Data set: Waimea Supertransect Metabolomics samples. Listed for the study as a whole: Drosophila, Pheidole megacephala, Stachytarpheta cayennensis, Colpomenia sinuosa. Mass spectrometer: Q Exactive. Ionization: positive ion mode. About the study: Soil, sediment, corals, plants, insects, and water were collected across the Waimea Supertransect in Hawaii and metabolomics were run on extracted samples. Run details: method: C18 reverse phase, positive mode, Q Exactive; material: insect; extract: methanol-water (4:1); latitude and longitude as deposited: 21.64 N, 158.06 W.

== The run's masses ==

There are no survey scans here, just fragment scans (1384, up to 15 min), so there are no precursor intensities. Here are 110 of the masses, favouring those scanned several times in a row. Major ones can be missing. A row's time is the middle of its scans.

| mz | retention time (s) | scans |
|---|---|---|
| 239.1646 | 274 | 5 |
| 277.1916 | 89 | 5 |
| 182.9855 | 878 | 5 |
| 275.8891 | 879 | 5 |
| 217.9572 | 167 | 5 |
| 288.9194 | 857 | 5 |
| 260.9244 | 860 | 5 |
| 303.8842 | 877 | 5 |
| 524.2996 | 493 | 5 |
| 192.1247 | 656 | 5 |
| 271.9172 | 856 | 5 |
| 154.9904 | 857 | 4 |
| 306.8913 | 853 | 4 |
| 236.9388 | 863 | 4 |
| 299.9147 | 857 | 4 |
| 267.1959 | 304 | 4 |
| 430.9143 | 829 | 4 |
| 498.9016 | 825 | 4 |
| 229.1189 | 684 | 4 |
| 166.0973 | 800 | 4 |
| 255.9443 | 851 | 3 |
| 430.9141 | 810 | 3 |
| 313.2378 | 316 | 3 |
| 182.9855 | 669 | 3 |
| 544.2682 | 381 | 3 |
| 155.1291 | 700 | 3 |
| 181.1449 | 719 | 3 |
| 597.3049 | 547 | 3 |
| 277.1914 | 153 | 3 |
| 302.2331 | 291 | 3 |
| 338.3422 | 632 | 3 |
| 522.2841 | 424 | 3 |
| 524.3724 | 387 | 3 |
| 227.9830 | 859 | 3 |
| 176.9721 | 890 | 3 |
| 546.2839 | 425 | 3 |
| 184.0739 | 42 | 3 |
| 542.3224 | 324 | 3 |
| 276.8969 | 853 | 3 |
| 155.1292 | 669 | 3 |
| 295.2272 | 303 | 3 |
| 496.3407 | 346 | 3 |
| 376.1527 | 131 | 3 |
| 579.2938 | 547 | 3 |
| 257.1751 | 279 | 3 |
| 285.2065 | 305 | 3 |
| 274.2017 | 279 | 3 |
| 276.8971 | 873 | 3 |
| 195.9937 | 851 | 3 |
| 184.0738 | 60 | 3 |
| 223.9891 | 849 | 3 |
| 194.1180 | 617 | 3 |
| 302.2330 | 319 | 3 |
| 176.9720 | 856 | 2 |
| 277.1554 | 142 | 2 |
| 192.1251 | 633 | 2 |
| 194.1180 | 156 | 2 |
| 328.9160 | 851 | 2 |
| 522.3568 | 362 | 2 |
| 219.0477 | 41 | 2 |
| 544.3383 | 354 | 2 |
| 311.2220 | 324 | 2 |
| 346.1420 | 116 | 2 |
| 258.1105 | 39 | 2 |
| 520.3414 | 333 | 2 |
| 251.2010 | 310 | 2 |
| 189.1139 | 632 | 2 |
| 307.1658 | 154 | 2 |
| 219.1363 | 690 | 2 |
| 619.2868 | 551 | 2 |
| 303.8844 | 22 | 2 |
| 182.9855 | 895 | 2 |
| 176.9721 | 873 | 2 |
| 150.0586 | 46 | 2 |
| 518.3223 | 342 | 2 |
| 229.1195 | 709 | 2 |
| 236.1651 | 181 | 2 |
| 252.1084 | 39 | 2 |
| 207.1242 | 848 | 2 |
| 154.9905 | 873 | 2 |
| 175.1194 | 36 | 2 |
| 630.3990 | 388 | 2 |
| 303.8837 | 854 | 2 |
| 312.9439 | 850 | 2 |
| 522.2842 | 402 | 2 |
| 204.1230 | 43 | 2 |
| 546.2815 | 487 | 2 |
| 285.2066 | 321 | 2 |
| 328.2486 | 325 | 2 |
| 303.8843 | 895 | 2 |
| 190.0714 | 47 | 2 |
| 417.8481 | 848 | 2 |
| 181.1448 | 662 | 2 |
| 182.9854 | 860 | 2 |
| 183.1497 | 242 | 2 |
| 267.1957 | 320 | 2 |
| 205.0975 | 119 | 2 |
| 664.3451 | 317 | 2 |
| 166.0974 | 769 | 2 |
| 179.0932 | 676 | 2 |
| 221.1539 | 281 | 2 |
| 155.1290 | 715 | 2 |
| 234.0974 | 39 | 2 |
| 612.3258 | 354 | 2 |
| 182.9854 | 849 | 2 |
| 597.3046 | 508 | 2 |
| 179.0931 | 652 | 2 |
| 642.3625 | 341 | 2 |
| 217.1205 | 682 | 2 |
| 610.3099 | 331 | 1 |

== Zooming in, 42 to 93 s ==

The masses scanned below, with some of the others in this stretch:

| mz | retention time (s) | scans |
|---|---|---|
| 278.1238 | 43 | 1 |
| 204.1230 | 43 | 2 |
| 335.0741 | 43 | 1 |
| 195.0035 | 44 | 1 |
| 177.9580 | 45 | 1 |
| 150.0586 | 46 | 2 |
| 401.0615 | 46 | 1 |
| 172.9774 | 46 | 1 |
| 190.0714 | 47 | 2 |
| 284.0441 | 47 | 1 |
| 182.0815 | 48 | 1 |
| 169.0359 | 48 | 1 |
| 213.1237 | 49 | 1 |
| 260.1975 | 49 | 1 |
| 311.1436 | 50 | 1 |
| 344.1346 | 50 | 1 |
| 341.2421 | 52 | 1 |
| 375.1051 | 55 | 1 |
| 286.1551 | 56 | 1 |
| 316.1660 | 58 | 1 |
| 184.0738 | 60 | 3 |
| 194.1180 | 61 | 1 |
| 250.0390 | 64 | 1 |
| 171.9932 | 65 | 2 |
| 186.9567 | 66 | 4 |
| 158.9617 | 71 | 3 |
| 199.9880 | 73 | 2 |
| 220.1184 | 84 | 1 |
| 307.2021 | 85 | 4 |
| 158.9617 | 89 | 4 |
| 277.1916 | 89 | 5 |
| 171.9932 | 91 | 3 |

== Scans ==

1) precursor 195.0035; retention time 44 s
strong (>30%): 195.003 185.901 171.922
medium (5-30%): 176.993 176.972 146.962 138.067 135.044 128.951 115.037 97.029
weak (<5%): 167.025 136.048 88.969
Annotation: The ion is C3H9NaO6P+.

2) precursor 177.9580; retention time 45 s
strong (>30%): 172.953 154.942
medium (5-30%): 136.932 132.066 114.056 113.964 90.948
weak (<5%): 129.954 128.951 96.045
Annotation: Reads as inorganic or metal-containing ion. Estimated probability 0.80.

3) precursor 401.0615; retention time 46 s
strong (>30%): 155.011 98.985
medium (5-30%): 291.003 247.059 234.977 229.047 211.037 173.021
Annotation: [M+H]+ of C9H22O13P2; best candidate, uncertain: bis(glycerophospho)glycerol, O=P(O)(OCC(O)CO)OCC(O)COP(=O)(O)OCC(O)CO. Estimated probability 0.54.
Ranked candidates for C9H22O13P2 [M+H]+:
0.54 bis(glycerophospho)glycerol, O=P(O)(OCC(O)CO)OCC(O)COP(=O)(O)OCC(O)CO
0.08 O=P(O)(OCC(O)CO)OP(=O)(OCC(O)CO)OCC(O)CO
0.38 other
Assigned peaks:
291.003: C6H13O9P2+
247.059: C6H16O8P+
234.977: C3H9O8P2+
229.047: C6H14O7P+
211.037: C6H12O6P+
173.021: C3H10O6P+
155.011: C3H8O5P+
98.985: H4O4P+

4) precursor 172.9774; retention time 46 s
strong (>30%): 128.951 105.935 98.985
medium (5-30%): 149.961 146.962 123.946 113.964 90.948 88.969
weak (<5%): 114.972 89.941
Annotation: Reads as inorganic or metal-containing ion. Estimated probability 0.80.

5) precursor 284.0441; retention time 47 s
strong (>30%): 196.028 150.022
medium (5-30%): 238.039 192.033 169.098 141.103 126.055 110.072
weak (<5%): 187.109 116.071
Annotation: Best ion formula, uncertain: C8H14NO8S+. Estimated probability 0.70.
Assigned peaks:
238.039: C7H12NO6S+
196.028: C5H10NO5S+
192.033: C6H10NO4S+
150.022: C4H8NO3S+
126.055: C6H8NO2+
116.071: C5H10NO2+

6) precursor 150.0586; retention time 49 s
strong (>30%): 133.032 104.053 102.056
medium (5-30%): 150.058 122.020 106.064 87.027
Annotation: The ion is C5H12NO2S+. Estimated probability 1.00. Class: Carboxylic acids and derivatives.
Assigned peaks:
150.058: C5H12NO2S+ (precursor)
133.032: C5H9O2S+
104.053: C4H10NS+
102.056: C4H8NO2+
87.027: C4H7S+

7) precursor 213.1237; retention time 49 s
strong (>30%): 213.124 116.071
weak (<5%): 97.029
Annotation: Tentatively Pro-Pro, O=C(O)C1CCCN1C(=O)C1CCCN1 or a related isomer (C10H16N2O3, [M+H]+). Estimated probability 0.60.
Assigned peaks:
213.124: C10H17N2O3+ (precursor)
116.071: C5H10NO2+
97.029: C5H5O2+

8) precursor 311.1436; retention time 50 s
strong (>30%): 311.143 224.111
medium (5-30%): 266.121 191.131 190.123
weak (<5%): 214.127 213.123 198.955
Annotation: Formula candidates: C15H23N2O3S+, score 0.08. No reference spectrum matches.

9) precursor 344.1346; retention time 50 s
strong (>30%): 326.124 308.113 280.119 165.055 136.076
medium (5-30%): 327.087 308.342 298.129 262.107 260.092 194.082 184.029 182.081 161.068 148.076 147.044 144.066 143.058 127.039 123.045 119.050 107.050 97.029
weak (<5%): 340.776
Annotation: Likely formula C15H21NO8 ([M+H]+, ion C15H22NO8+). Estimated probability 0.98. Class: Carboxylic acids and derivatives.
Ranked candidates for C15H21NO8 [M+H]+:
0.18 N-(1-deoxy-fructopyranos-1-yl)-tyrosine betaine, O=C(O)C(Cc1ccc(O)cc1)NCC1(O)OCC(O)C(O)C1O
0.17 N-Fructosyl tyrosine, O=C(O)C(Cc1ccc(O)cc1)NCC1(O)OC(CO)C(O)C1O
0.03 O=C(O)C(Cc1ccc(O)cc1)NCC(=O)C(O)C(O)C(O)CO
0.62 other
Assigned peaks:
326.124: C15H20NO7+
308.113: C15H18NO6+
298.129: C14H20NO6+
280.119: C14H18NO5+
260.092: C14H14NO4+
194.082: C10H12NO3+
182.081: C9H12NO3+
165.055: C9H9O3+
148.076: C9H10NO+
147.044: C9H7O2+
144.066: C6H10NO3+
136.076: C8H10NO+
127.039: C6H7O3+
123.045: C7H7O2+
119.050: C8H7O+
107.050: C7H7O+
97.029: C5H5O2+

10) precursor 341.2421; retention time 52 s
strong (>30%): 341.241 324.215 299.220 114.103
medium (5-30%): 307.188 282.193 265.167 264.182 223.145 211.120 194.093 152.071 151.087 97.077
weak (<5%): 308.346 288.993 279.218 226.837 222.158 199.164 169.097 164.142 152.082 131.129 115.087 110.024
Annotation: Likely formula C14H28N8O2 ([M+H]+, ion C14H29N8O2+). Estimated probability 0.98.
Assigned peaks:
341.241: C14H29N8O2+ (precursor)
324.215: C14H26N7O2+
299.220: C13H27N6O2+
264.182: C11H20N8+•
211.120: C9H15N4O2+
194.093: C9H12N3O2+
152.082: C7H10N3O+
152.071: C8H10NO2+
151.087: C8H11N2O+
131.129: C5H15N4+
115.087: C5H11N2O+
114.103: C5H12N3+
110.024: C5H4NO2+
97.077: C5H9N2+

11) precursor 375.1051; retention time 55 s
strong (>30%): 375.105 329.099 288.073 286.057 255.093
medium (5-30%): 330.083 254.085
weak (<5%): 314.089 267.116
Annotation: Losses from the precursor: CH3NO to 330.083, CH2O2 to 329.099. Formula candidates: C15H23N2O5S2+, score 0.76. The first would be C15H22N2O5S2 as [M+H]+. If C15H23N2O5S2+: assigned ions: 330.083 C14H20NO4S2+, 329.099 C14H21N2O3S2+, 314.089 C14H20NO3S2+, 288.073 C12H18NO3S2+, 286.057 C12H16NO3S2+, 267.116 C13H19N2O2S+, 254.085 C12H16NO3S+. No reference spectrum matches.

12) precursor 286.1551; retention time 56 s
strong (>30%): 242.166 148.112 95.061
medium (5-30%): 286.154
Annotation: Likely formula C16H19N3O2 ([M+H]+, ion C16H20N3O2+). Estimated probability 0.73.
Assigned peaks:
286.154: C16H20N3O2+ (precursor)
242.166: C15H20N3+
148.112: C10H14N+
95.061: C5H7N2+

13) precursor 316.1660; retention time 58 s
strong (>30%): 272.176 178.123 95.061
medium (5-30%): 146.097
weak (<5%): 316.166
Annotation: Best ion formula, uncertain: C17H22N3O3+. Estimated probability 0.66.
Assigned peaks:
316.166: C17H22N3O3+ (precursor)
272.176: C16H22N3O+
178.123: C11H16NO+
146.097: C10H12N+
95.061: C5H7N2+

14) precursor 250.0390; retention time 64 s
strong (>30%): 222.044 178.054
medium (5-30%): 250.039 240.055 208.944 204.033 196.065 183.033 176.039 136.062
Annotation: Likely calcium adduct ion: CaC10H12NO4+. Estimated probability 0.76.

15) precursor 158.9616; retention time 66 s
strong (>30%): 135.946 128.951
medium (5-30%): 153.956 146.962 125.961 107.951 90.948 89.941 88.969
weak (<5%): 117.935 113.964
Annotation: Reads as salt cluster ion. Estimated probability 0.80.

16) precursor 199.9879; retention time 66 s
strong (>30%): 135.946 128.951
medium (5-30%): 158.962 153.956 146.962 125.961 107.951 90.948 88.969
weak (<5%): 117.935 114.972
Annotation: Reads as inorganic or metal-containing ion. Estimated probability 0.80.

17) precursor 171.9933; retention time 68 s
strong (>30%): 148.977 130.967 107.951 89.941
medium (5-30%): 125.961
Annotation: Reads as inorganic or metal-containing ion. Estimated probability 0.80.

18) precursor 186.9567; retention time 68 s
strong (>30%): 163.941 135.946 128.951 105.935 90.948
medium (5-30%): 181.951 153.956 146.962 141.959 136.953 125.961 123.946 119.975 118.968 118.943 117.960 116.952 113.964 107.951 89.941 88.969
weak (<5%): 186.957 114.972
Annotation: Reads as inorganic or metal-containing ion. Estimated probability 0.80.

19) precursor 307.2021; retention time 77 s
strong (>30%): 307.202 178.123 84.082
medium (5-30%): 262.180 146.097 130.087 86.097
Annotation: Best ion formula, uncertain: C17H27N2O3+. Estimated probability 0.53.
Assigned peaks:
307.202: C17H27N2O3+ (precursor)
178.123: C11H16NO+
146.097: C10H12N+
130.087: C6H12NO2+
86.097: C5H12N+
84.082: C5H10N+

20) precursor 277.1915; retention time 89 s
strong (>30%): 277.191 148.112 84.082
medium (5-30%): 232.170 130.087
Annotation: The ion is C16H25N2O2+. Estimated probability 0.99.
Assigned peaks:
277.191: C16H25N2O2+ (precursor)
232.170: C15H22NO+
148.112: C10H14N+
130.087: C6H12NO2+
84.082: C5H10N+

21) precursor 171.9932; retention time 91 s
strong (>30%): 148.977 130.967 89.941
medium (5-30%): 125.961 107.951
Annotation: Reads as inorganic or metal-containing ion. Estimated probability 0.80.

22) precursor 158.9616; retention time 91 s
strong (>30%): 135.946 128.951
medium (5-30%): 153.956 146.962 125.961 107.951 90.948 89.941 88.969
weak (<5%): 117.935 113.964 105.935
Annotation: Reads as salt cluster ion. Estimated probability 0.80.

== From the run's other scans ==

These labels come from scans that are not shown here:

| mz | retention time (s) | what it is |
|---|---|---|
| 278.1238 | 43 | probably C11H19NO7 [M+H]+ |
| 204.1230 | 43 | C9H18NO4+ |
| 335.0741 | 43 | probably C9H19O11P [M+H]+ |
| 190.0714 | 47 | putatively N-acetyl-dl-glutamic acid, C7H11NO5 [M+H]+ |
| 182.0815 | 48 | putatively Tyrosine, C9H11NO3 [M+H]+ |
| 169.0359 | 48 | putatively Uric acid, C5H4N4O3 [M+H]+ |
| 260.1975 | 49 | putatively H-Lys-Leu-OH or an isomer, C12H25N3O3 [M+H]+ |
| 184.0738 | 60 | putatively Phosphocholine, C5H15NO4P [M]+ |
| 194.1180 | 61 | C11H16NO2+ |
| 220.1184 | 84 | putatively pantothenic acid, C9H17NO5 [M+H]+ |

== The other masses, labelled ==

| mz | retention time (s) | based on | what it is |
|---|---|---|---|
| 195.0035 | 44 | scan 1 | probably C3H9NaO6P+ |
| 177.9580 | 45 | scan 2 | probably an inorganic or metal-containing ion |
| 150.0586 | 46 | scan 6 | C5H12NO2S+ |
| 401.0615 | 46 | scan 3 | tentatively bis(glycerophospho)glycerol, C9H22O13P2 [M+H]+ |
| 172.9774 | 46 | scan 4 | probably an inorganic or metal-containing ion |
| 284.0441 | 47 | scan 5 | tentatively C8H14NO8S+ |
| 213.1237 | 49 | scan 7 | tentatively Pro-Pro or an isomer, C10H16N2O3 [M+H]+ |
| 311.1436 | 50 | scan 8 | unknown |
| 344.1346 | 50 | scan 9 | probably C15H21NO8 [M+H]+ |
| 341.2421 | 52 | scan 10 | probably C14H28N8O2 [M+H]+ |
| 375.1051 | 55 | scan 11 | unknown |
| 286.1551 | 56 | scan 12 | probably C16H19N3O2 [M+H]+ |
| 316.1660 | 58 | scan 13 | tentatively C17H22N3O3+ |
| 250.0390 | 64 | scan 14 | probably a calcium adduct ion |
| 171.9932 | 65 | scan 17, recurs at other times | probably an inorganic or metal-containing ion (perhaps background, or a peak's tail) |
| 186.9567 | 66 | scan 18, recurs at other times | probably an inorganic or metal-containing ion (perhaps background, or a peak's tail) |
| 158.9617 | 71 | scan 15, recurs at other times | probably a salt cluster ion (perhaps background, or a peak's tail) |
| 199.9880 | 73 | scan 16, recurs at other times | probably an inorganic or metal-containing ion (perhaps background, or a peak's tail) |
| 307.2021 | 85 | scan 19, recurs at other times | tentatively C17H27N2O3+ (perhaps background, or a peak's tail) |
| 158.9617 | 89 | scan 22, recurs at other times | probably a salt cluster ion (perhaps background, or a peak's tail) |
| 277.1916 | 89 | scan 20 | C16H25N2O2+ |
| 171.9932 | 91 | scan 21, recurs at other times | probably an inorganic or metal-containing ion (perhaps background, or a peak's tail) |